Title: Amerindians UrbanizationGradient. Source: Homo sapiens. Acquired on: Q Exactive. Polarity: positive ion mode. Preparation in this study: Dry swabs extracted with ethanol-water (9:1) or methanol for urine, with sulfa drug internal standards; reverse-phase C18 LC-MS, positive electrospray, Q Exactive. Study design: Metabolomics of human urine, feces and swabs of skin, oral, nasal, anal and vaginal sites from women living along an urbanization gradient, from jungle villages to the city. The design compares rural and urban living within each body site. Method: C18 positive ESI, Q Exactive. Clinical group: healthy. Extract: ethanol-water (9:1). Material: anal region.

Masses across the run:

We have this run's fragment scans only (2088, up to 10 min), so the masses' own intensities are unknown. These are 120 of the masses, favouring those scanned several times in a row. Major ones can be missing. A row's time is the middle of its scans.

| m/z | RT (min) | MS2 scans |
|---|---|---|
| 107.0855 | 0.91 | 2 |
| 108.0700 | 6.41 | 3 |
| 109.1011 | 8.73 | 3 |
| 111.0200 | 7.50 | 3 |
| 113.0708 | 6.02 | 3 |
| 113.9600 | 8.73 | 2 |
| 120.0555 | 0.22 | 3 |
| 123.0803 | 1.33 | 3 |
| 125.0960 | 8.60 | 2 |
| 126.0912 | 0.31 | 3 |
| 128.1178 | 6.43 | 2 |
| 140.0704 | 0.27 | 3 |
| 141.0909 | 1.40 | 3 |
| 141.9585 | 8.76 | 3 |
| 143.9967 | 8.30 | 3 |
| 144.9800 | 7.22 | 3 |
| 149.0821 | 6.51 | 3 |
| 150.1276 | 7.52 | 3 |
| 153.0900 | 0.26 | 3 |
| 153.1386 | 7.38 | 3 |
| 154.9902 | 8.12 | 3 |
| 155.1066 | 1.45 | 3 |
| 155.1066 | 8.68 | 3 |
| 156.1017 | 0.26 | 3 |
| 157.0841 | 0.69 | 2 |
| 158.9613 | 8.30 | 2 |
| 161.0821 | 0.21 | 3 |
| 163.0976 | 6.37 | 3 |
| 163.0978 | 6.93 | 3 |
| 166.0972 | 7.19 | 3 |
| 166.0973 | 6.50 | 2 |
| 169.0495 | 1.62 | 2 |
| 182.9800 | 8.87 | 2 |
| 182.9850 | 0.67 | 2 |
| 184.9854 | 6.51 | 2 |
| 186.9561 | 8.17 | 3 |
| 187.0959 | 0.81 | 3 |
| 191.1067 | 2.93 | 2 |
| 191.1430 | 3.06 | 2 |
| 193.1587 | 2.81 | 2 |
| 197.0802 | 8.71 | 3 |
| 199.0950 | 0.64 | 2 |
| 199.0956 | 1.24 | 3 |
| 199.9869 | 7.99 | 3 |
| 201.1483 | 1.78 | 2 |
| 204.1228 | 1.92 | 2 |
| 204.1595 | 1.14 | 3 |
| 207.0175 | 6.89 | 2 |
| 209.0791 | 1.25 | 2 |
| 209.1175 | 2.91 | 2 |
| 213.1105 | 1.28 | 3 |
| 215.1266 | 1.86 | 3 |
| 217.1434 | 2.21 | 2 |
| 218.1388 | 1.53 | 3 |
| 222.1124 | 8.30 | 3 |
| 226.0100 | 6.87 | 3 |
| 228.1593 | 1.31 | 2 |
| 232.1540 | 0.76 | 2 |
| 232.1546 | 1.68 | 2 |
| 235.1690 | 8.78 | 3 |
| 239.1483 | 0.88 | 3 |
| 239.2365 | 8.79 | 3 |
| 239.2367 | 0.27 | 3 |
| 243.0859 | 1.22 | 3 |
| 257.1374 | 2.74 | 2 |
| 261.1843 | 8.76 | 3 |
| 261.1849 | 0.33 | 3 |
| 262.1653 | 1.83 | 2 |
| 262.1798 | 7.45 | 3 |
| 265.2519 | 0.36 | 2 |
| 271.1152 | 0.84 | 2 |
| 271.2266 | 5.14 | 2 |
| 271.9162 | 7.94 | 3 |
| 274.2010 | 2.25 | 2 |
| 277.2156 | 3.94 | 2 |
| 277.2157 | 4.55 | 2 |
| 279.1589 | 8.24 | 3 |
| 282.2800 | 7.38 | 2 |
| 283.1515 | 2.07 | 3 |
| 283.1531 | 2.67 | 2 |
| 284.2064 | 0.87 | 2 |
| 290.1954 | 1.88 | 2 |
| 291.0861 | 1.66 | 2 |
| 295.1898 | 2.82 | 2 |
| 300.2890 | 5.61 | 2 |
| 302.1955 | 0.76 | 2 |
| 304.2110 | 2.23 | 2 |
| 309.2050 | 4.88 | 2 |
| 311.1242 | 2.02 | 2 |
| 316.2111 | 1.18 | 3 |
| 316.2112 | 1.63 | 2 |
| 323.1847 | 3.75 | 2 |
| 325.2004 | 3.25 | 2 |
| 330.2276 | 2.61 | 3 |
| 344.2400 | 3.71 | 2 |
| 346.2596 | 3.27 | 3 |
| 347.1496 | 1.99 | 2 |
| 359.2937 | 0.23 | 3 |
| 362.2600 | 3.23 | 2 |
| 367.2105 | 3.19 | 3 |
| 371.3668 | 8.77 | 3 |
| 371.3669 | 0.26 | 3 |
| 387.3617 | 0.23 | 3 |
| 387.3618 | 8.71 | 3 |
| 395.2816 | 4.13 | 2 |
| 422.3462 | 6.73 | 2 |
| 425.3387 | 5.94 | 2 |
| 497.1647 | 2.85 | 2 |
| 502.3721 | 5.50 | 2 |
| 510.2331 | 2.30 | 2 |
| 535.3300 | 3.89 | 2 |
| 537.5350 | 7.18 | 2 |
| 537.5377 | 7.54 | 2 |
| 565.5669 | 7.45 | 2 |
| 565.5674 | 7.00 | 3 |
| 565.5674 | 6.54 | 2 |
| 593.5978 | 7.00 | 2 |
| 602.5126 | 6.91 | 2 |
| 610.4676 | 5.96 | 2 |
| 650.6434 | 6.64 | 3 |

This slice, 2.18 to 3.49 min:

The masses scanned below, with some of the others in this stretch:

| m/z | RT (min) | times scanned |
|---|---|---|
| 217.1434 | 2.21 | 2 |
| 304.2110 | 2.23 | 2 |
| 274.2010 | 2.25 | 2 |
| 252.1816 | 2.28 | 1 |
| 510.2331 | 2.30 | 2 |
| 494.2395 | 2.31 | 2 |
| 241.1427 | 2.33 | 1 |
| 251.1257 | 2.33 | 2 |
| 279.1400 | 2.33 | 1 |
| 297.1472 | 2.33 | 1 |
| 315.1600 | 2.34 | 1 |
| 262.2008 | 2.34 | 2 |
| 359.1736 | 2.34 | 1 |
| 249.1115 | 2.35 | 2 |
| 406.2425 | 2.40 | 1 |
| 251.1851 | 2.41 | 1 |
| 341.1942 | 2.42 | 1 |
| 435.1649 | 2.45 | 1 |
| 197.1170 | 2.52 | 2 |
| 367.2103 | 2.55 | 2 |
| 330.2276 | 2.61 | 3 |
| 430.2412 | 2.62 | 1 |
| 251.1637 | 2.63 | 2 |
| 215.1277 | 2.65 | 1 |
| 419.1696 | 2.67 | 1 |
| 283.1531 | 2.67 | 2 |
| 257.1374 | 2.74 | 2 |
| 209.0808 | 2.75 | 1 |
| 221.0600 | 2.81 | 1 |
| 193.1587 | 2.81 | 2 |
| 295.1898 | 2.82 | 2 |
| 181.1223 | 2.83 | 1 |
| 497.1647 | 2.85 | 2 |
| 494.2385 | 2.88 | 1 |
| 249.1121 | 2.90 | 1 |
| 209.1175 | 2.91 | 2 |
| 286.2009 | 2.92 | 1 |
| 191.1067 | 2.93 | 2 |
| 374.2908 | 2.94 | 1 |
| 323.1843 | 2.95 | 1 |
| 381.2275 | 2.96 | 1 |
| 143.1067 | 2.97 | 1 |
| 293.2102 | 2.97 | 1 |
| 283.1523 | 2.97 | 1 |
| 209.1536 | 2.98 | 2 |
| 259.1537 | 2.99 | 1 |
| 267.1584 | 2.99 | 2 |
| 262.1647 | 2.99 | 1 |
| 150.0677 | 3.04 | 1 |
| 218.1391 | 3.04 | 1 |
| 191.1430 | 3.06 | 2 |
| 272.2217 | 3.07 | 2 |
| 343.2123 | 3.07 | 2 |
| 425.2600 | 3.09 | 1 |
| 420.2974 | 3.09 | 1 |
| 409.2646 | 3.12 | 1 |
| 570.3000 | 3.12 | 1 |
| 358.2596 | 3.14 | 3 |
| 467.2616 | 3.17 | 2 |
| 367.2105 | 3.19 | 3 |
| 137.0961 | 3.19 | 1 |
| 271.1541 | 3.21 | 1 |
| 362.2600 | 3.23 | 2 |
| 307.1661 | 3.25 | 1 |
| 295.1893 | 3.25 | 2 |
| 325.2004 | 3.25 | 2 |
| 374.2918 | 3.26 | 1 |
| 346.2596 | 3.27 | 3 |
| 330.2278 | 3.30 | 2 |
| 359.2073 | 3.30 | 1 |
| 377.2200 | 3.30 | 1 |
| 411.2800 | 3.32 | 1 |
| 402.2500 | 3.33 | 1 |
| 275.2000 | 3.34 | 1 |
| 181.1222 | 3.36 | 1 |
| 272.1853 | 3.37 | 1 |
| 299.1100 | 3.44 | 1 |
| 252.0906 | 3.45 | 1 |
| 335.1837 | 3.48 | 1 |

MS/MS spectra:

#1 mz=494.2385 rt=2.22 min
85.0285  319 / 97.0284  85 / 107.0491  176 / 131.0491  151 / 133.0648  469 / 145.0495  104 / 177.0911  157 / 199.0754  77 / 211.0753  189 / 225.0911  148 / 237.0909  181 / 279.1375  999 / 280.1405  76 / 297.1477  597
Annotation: C25H36NO9+; most likely C25H32O9 as [M+NH4]+. No structure assigned. Confidence 0.98. Class: Lignan glycosides.
Assigned peaks: 297.1477 C19H21O3+; 237.0909 C16H13O2+; 225.0911 C15H13O2+; 211.0753 C14H11O2+; 199.0754 C13H11O2+; 177.0911 C11H13O2+; 145.0495 C6H9O4+; 133.0648 C9H9O+; 131.0491 C9H7O+; 107.0491 C7H7O+; 97.0284 C5H5O2+; 85.0285 C4H5O2+
Ranked candidates for C25H32O9 [M+NH4]+: OCC1OC(Oc2ccc3cc2Oc2ccc(cc2)CCC(O)CC(O)CC3)C(O)C(O)C1O (in silico) (10%); none of these (90%)

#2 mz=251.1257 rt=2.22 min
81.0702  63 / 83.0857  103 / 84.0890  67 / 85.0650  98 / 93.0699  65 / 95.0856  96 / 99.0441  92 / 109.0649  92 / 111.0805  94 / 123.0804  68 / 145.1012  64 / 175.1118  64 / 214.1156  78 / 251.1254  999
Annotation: Tentative composition C12H20NaO4+. Confidence 0.63.
Assigned peaks: 251.1254 C12H20NaO4+ (precursor); 175.1118 C12H15O+; 145.1012 C11H13+; 111.0805 C7H11O+; 109.0649 C7H9O+; 99.0441 C5H7O2+; 95.0856 C7H11+; 93.0699 C7H9+; 85.0650 C5H9O+; 83.0857 C6H11+; 81.0702 C6H9+

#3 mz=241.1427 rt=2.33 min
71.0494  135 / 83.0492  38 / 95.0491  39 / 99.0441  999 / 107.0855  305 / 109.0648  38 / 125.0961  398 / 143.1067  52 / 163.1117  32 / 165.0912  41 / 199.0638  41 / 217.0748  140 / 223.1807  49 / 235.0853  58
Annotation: C13H21O4+; most likely C13H20O4 as [M+H]+. No structure assigned. Confidence 0.83.
Assigned peaks: 165.0912 C10H13O2+; 143.1067 C8H15O2+; 107.0855 C8H11+; 99.0441 C5H7O2+; 71.0494 C4H7O+
Ranked candidates for C13H20O4 [M+H]+: 6,6-dimethylundecane-2,5,7,10-tetrone, CC(=O)CCC(=O)C(C)(C)C(=O)CCC(C)=O (in silico) (13%); tridecane-2,5,9,12-tetrone, CC(=O)CCC(=O)CCCC(=O)CCC(C)=O (8%); CC12CCC3(OO1)C(C)(C)CCC(=O)C3(C)O2 (3%); none of these (76%)

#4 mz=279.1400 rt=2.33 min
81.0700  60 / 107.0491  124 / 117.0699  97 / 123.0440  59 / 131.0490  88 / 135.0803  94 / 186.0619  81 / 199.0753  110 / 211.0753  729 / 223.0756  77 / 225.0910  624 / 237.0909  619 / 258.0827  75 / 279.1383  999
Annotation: C19H19O2+; most likely C19H18O2 as [M+H]+. No structure assigned. Confidence 0.90.
Assigned peaks: 279.1383 C19H19O2+ (precursor); 237.0909 C16H13O2+; 225.0910 C15H13O2+; 223.0756 C15H11O2+; 211.0753 C14H11O2+; 199.0753 C13H11O2+; 135.0803 C9H11O+; 131.0490 C9H7O+; 123.0440 C7H7O2+; 117.0699 C9H9+; 107.0491 C7H7O+; 81.0700 C6H9+

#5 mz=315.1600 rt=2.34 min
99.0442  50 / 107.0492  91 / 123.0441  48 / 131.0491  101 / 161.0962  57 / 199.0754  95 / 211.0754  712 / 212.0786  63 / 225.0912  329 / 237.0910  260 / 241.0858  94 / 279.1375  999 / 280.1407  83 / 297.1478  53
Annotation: C19H23O4+; most likely C19H22O4 as [M+H]+. No structure assigned. Confidence 0.89.
Assigned peaks: 297.1478 C19H21O3+; 279.1375 C19H19O2+; 241.0858 C15H13O3+; 237.0910 C16H13O2+; 225.0912 C15H13O2+; 211.0754 C14H11O2+; 199.0754 C13H11O2+; 161.0962 C11H13O+; 131.0491 C9H7O+; 123.0441 C7H7O2+; 107.0492 C7H7O+; 99.0442 C5H7O2+
Ranked candidates for C19H22O4 [M+H]+: Oc1ccc2cc1Oc1ccc(cc1)CCC(O)CC(O)CC2 (18%); Oc1ccc2cc1Oc1ccc(cc1)CCCCC(O)C(O)C2 (in silico) (5%); none of these (77%)

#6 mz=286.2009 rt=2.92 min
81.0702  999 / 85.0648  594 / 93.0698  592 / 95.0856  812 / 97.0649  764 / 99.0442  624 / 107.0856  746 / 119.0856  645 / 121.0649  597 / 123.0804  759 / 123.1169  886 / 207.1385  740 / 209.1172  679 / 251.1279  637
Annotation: Tentative composition C15H28NO4+. Confidence 0.88.
Assigned peaks: 209.1172 C12H17O3+; 207.1385 C13H19O2+; 123.1169 C9H15+; 121.0649 C8H9O+; 119.0856 C9H11+; 107.0856 C8H11+; 99.0442 C5H7O2+; 97.0649 C6H9O+; 95.0856 C7H11+; 93.0698 C7H9+; 85.0648 C5H9O+; 81.0702 C6H9+

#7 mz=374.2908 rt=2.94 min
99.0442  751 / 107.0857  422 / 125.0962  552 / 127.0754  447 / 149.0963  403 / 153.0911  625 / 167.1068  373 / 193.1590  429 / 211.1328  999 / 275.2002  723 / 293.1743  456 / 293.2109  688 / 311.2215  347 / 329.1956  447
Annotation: Tentative composition C20H40NO5+. This spectrum alone may not be enough to confirm it. Confidence 0.58.
Assigned peaks: 311.2215 C18H31O4+; 293.2109 C18H29O3+; 275.2002 C18H27O2+; 193.1590 C13H21O+; 167.1068 C10H15O2+; 153.0911 C9H13O2+; 149.0963 C10H13O+; 127.0754 C7H11O2+; 107.0857 C8H11+; 99.0442 C5H7O2+

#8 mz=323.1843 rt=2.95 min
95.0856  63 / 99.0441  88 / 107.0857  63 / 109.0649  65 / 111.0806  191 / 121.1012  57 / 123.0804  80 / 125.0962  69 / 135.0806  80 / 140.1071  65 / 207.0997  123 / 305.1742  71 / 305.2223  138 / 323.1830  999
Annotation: The ion is C18H27O5+. A better scan would help confirm this. Confidence 0.94.
Assigned peaks: 323.1830 C18H27O5+ (precursor); 305.1742 C18H25O4+; 135.0806 C9H11O+; 111.0806 C7H11O+; 109.0649 C7H9O+; 107.0857 C8H11+; 99.0441 C5H7O2+; 95.0856 C7H11+

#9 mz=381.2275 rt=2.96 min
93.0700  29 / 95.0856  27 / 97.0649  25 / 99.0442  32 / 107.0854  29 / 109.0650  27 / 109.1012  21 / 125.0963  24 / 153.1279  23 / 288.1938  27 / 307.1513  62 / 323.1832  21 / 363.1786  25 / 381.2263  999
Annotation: Tentative composition C21H33O6+. Confidence 0.74.
Assigned peaks: 381.2263 C21H33O6+ (precursor); 153.1279 C10H17O+; 109.1012 C8H13+; 109.0650 C7H9O+; 107.0854 C8H11+; 99.0442 C5H7O2+; 97.0649 C6H9O+; 95.0856 C7H11+; 93.0700 C7H9+

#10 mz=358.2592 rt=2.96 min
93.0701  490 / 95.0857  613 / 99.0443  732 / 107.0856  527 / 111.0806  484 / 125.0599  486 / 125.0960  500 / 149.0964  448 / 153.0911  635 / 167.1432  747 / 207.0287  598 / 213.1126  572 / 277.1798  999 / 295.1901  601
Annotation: C19H36NO5+; most likely C19H32O5 as [M+NH4]+. No structure assigned. Confidence 0.75.
Assigned peaks: 295.1901 C17H27O4+; 277.1798 C17H25O3+; 213.1126 C11H17O4+; 167.1432 C11H19O+; 153.0911 C9H13O2+; 149.0964 C10H13O+; 125.0599 C7H9O2+; 111.0806 C7H11O+; 107.0856 C8H11+; 99.0443 C5H7O2+; 95.0857 C7H11+; 93.0701 C7H9+

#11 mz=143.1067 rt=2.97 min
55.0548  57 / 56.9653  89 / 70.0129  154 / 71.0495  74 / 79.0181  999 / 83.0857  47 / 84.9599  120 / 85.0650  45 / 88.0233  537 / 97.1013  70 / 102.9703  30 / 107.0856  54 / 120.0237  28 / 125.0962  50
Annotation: C8H15O2+; most likely C8H14O2 as [M+H]+. No structure assigned. Some main peaks are unassigned, so the spectrum may be mixed.

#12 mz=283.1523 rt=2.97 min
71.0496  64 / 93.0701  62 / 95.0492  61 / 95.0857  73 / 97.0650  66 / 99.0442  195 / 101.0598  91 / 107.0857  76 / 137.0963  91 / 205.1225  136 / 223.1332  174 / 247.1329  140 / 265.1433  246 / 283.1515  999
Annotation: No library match. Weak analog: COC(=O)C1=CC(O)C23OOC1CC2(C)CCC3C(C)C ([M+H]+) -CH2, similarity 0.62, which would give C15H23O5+. Formula candidates: C15H23O5+, score 0.87. Assuming C15H23O5+: fragments: 265.1433 C15H21O4+, 247.1329 C15H19O3+, 223.1332 C13H19O3+, 205.1225 C13H17O2+, 137.0963 C9H13O+, 107.0857 C8H11+, 101.0598 C5H9O2+, 99.0442 C5H7O2+, 97.0650 C6H9O+, 95.0857 C7H11+, 95.0492 C6H7O+, 93.0701 C7H9+, 71.0496 C4H7O+. Precursor loses H2O to 265.1433.

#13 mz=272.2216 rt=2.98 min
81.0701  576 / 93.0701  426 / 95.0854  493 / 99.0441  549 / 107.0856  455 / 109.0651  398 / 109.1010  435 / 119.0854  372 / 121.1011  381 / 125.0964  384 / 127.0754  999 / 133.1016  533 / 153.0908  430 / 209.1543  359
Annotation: C15H30NO3+; most likely C15H26O3 as [M+NH4]+. No structure assigned. Confidence 0.79.
Assigned peaks: 209.1543 C13H21O2+; 127.0754 C7H11O2+; 119.0854 C9H11+; 109.1010 C8H13+; 109.0651 C7H9O+; 107.0856 C8H11+; 99.0441 C5H7O2+; 95.0854 C7H11+; 93.0701 C7H9+; 81.0701 C6H9+

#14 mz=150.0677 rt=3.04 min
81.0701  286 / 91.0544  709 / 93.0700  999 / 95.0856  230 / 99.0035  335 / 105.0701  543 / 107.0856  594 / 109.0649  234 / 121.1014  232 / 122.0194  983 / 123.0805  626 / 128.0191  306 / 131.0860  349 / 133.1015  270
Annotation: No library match. Formula: undetermined. Small ions: 105.0701 C8H9+, 93.0700 C7H9+, 91.0544 C7H7+, 81.0701 C6H9+.

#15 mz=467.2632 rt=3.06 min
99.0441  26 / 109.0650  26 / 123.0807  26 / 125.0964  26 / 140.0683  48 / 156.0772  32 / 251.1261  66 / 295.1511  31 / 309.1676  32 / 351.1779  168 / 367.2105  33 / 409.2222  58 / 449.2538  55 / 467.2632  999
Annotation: C23H40NaO8+; most likely C23H40O8 as [M+Na]+. No structure assigned. A better scan would help confirm this. Confidence 0.74.
Assigned peaks: 467.2632 C23H40NaO8+ (precursor); 449.2538 C23H38NaO7+; 351.1779 C17H28NaO6+; 309.1676 C15H26NaO5+; 295.1511 C14H24NaO5+; 251.1261 C12H20NaO4+; 109.0650 C7H9O+; 99.0441 C5H7O2+

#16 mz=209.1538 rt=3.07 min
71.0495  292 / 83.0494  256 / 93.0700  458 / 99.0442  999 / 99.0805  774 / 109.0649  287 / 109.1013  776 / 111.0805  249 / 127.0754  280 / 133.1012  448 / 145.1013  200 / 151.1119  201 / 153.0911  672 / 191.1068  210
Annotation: C13H21O2+; most likely C13H20O2 as [M+H]+. No structure assigned. Confidence 0.82.
Assigned peaks: 153.0911 C9H13O2+; 151.1119 C10H15O+; 145.1013 C11H13+; 127.0754 C7H11O2+; 111.0805 C7H11O+; 109.1013 C8H13+; 109.0649 C7H9O+; 99.0805 C6H11O+; 99.0442 C5H7O2+; 93.0700 C7H9+; 83.0494 C5H7O+; 71.0495 C4H7O+

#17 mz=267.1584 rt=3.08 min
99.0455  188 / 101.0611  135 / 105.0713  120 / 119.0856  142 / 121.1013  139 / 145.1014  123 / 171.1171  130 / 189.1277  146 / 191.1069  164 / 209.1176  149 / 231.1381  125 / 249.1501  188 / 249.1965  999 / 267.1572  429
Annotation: The ion is C15H23O4+.

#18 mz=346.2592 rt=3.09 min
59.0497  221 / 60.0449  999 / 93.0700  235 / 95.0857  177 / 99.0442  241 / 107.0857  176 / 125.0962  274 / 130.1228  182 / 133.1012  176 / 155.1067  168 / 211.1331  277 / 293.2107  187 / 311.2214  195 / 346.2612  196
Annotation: Tentative composition C18H36NO5+. A better scan would help confirm this. Confidence 0.79.
Assigned peaks: 346.2612 C18H36NO5+ (precursor); 311.2214 C18H31O4+; 293.2107 C18H29O3+; 155.1067 C9H15O2+; 107.0857 C8H11+; 99.0442 C5H7O2+; 95.0857 C7H11+; 93.0700 C7H9+; 59.0497 C3H7O+

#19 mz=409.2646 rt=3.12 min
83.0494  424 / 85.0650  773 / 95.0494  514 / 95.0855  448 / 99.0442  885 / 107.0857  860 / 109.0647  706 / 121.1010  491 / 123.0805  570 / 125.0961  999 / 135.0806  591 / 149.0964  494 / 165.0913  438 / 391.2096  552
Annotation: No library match. Formula: undetermined. Small ions: 107.0857 C8H11+, 95.0855 C7H11+.

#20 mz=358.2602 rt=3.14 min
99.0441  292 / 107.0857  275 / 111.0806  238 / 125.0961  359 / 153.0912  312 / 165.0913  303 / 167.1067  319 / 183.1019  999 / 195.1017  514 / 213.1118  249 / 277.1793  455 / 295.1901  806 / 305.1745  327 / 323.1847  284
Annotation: C19H36NO5+; most likely C19H32O5 as [M+NH4]+. No structure assigned. Confidence 0.82.
Assigned peaks: 295.1901 C17H27O4+; 277.1793 C17H25O3+; 213.1118 C11H17O4+; 195.1017 C11H15O3+; 183.1019 C10H15O3+; 167.1067 C10H15O2+; 165.0913 C10H13O2+; 153.0912 C9H13O2+; 111.0806 C7H11O+; 107.0857 C8H11+; 99.0441 C5H7O2+

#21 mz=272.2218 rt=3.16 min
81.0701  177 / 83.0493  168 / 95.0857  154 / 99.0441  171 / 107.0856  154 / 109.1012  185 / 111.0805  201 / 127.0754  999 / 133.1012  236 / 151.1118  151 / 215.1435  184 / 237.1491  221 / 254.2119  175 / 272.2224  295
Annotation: C15H30NO3+; most likely C15H26O3 as [M+NH4]+. No structure assigned. Confidence 0.81.
Assigned peaks: 272.2224 C15H30NO3+ (precursor); 254.2119 C15H28NO2+; 127.0754 C7H11O2+; 111.0805 C7H11O+; 109.1012 C8H13+; 107.0856 C8H11+; 99.0441 C5H7O2+; 95.0857 C7H11+; 83.0493 C5H7O+; 81.0701 C6H9+

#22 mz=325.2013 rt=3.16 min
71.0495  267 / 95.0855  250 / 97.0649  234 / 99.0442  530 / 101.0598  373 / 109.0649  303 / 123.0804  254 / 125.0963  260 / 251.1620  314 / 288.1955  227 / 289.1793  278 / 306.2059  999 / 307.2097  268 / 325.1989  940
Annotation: The ion is C18H29O5+. A better scan would help confirm this. Confidence 0.91.
Assigned peaks: 325.1989 C18H29O5+ (precursor); 289.1793 C18H25O3+; 109.0649 C7H9O+; 101.0598 C5H9O2+; 99.0442 C5H7O2+; 97.0649 C6H9O+; 95.0855 C7H11+; 71.0495 C4H7O+

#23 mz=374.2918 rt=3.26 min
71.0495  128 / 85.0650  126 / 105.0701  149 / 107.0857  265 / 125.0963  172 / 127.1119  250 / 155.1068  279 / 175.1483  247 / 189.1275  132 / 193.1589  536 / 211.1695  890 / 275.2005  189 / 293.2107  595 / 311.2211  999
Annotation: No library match. Formula candidates: C20H40NO5+, score 0.31. Small ions: 107.0857 C8H11+, 105.0701 C8H9+, 71.0495 C4H7O+.

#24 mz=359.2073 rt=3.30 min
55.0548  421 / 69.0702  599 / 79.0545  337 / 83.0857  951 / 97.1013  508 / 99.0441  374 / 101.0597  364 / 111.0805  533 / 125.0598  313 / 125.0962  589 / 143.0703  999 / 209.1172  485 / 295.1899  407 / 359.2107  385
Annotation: Tentative composition C18H31O7+. A better scan would help confirm this. Confidence 0.86.
Assigned peaks: 359.2107 C18H31O7+ (precursor); 295.1899 C17H27O4+; 209.1172 C12H17O3+; 143.0703 C7H11O3+; 125.0598 C7H9O2+; 111.0805 C7H11O+; 101.0597 C5H9O2+; 99.0441 C5H7O2+; 97.1013 C7H13+; 83.0857 C6H11+; 79.0545 C6H7+; 69.0702 C5H9+; 55.0548 C4H7+

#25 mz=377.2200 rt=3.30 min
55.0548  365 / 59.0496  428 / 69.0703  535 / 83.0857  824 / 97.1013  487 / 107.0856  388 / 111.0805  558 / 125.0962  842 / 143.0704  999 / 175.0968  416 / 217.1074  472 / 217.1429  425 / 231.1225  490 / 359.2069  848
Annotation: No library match. Formula candidates: C19H29N4O4+, score 0.10. Small ions: 107.0856 C8H11+, 97.1013 C7H13+, 83.0857 C6H11+, 69.0703 C5H9+, 59.0496 C3H7O+, 55.0548 C4H7+.

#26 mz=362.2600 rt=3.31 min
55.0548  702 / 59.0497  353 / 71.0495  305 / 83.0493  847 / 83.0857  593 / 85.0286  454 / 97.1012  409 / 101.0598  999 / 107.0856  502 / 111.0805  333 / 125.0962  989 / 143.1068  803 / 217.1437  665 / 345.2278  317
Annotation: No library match. Formula: undetermined. Small ions: 107.0856 C8H11+, 97.1012 C7H13+, 85.0286 C4H5O2+, 83.0857 C6H11+, 71.0495 C4H7O+, 59.0497 C3H7O+, 55.0548 C4H7+.

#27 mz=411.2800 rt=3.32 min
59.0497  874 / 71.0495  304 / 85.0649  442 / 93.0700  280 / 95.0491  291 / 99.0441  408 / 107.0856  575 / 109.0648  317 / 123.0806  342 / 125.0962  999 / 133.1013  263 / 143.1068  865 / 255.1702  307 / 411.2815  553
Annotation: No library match. Formula: undetermined. Small ions: 107.0856 C8H11+, 93.0700 C7H9+, 71.0495 C4H7O+, 59.0497 C3H7O+.

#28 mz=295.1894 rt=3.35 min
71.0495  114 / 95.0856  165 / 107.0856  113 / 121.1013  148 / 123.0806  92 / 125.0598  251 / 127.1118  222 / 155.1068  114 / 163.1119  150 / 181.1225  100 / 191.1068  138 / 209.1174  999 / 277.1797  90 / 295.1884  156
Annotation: C17H27O4+; most likely C17H26O4 as [M+H]+. No structure assigned. Confidence 0.89.
Assigned peaks: 295.1884 C17H27O4+ (precursor); 277.1797 C17H25O3+; 209.1174 C12H17O3+; 191.1068 C12H15O2+; 181.1225 C11H17O2+; 163.1119 C11H15O+; 155.1068 C9H15O2+; 127.1118 C8H15O+; 125.0598 C7H9O2+; 107.0856 C8H11+; 95.0856 C7H11+; 71.0495 C4H7O+

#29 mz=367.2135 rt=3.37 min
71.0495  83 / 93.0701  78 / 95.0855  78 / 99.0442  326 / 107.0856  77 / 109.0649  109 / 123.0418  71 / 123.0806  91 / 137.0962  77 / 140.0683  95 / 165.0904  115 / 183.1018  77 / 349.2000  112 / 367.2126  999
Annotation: C20H31O6+; most likely C20H30O6 as [M+H]+. No structure assigned. Confidence 0.81.
Assigned peaks: 367.2126 C20H31O6+ (precursor); 349.2000 C20H29O5+; 183.1018 C10H15O3+; 165.0904 C10H13O2+; 137.0962 C9H13O+; 109.0649 C7H9O+; 107.0856 C8H11+; 99.0442 C5H7O2+; 95.0855 C7H11+; 93.0701 C7H9+; 71.0495 C4H7O+

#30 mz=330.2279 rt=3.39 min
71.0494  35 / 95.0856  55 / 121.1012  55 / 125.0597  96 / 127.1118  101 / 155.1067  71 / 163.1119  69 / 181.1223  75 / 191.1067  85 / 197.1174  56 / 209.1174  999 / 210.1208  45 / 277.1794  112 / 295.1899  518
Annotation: C17H32NO5+; most likely C17H28O5 as [M+NH4]+. No structure assigned. Some main peaks are unassigned, so the spectrum may be mixed.

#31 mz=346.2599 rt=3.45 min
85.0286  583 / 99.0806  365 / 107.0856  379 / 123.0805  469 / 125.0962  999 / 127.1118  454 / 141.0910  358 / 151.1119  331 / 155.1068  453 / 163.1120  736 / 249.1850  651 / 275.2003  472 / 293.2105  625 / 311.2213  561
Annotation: C18H36NO5+; most likely C18H32O5 as [M+NH4]+. No structure assigned. Confidence 0.81.
Assigned peaks: 311.2213 C18H31O4+; 293.2105 C18H29O3+; 275.2003 C18H27O2+; 249.1850 C16H25O2+; 163.1120 C11H15O+; 155.1068 C9H15O2+; 151.1119 C10H15O+; 141.0910 C8H13O2+; 127.1118 C8H15O+; 107.0856 C8H11+; 99.0806 C6H11O+; 85.0286 C4H5O2+

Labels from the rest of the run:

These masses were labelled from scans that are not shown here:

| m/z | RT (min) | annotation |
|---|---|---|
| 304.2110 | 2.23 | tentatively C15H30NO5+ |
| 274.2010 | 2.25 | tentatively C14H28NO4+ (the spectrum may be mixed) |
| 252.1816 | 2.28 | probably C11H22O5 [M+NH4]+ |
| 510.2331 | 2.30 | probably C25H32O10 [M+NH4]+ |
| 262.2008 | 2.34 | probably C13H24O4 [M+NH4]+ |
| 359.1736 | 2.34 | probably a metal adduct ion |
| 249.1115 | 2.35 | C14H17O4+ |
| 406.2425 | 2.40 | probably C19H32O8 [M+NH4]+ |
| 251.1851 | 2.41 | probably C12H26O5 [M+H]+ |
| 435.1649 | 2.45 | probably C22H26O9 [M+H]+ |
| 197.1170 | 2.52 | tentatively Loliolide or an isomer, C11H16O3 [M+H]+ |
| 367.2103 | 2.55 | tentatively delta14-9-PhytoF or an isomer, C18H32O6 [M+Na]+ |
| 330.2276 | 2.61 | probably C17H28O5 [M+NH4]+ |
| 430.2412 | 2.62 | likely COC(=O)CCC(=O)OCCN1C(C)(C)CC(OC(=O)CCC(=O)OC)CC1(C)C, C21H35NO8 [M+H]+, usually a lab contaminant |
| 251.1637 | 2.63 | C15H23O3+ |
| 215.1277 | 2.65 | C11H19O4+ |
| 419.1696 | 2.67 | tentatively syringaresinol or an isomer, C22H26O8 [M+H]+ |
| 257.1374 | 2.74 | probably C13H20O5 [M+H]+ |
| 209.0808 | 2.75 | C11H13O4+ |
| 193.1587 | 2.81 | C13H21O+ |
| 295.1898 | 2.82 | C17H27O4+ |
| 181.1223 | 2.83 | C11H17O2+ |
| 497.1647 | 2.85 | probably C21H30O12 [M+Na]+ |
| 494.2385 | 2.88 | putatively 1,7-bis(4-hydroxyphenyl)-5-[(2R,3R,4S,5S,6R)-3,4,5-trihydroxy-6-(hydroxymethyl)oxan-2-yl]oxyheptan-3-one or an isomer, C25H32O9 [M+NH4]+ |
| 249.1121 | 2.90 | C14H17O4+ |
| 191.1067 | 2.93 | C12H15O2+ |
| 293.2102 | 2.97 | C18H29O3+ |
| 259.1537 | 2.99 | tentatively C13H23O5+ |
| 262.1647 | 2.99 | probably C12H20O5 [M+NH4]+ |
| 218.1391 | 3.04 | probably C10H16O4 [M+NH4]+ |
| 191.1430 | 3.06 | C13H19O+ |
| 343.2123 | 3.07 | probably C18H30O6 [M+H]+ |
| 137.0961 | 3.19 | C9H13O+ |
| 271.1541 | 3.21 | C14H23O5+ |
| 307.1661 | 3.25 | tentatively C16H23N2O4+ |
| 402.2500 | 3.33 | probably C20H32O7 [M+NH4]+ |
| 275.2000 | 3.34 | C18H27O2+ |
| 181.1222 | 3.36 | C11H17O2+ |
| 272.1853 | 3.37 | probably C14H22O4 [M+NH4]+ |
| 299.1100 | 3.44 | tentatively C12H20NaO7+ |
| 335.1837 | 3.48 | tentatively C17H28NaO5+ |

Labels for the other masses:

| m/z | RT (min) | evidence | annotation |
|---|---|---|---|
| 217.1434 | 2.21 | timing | probably [M+H-H2O]+ of the molecule that gives 252.1816 (C11H22O5) |
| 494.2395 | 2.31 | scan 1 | probably C25H32O9 [M+NH4]+ |
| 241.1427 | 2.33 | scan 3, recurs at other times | probably C13H20O4 [M+H]+ (perhaps background, or a peak's tail) |
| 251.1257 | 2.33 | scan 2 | tentatively C12H20NaO4+ |
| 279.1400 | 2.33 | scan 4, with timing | probably [M+H-2H2O]+ of the molecule that gives 315.1600 (C19H22O4) |
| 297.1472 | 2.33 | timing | probably [M+H-H2O]+ of the molecule that gives 315.1600 (C19H22O4) |
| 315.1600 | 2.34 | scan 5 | probably C19H22O4 [M+H]+ |
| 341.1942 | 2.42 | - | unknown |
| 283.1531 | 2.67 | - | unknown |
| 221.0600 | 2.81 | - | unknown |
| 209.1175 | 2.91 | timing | probably [M+H-2H2O]+ of the molecule that gives 262.1647 (C12H20O5) |
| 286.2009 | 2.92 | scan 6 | tentatively C15H28NO4+ |
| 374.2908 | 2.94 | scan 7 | tentatively C20H40NO5+ |
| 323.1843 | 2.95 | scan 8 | probably C18H27O5+ |
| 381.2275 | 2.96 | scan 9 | tentatively C21H33O6+ |
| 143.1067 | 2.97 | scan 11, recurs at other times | probably C8H14O2 [M+H]+ (the spectrum may be mixed) (perhaps background, or a peak's tail) |
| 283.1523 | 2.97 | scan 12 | unknown |
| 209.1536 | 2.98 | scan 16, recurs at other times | probably C13H20O2 [M+H]+ (perhaps background, or a peak's tail) |
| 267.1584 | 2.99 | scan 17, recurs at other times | probably C15H23O4+ (perhaps background, or a peak's tail) |
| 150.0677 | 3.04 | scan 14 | unknown |
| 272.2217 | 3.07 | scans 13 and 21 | probably C15H26O3 [M+NH4]+ |
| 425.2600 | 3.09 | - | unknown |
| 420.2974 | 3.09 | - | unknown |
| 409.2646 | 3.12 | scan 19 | unknown |
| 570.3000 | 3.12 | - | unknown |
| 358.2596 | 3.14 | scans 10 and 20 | probably C19H32O5 [M+NH4]+ |
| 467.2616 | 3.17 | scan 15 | probably C23H40O8 [M+Na]+ |
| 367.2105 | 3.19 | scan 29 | probably C20H30O6 [M+H]+ |
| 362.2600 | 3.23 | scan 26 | unknown |
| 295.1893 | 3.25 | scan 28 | probably C17H26O4 [M+H]+ |
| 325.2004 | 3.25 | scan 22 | probably C18H29O5+ |
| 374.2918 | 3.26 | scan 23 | unknown |
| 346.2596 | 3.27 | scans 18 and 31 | probably C18H32O5 [M+NH4]+ |
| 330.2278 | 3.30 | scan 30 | probably C17H28O5 [M+NH4]+ (the spectrum may be mixed) |
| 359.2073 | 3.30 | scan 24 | tentatively C18H31O7+ |
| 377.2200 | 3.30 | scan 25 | unknown |
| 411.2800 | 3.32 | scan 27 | unknown |
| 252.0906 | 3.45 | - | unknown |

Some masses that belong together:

- At 2.28 min, 2 masses probably come from one molecule, C11H22O5: 252.1816 [M+NH4]+ and 217.1434 [M+H-H2O]+.
- At 2.34 min, 3 masses probably come from one molecule, C19H22O4: 315.1600 [M+H]+, 297.1472 [M+H-H2O]+ and 279.1400 [M+H-2H2O]+.
- At 2.99 min, 2 masses probably come from one molecule, C12H20O5: 262.1647 [M+NH4]+ and 209.1175 [M+H-2H2O]+.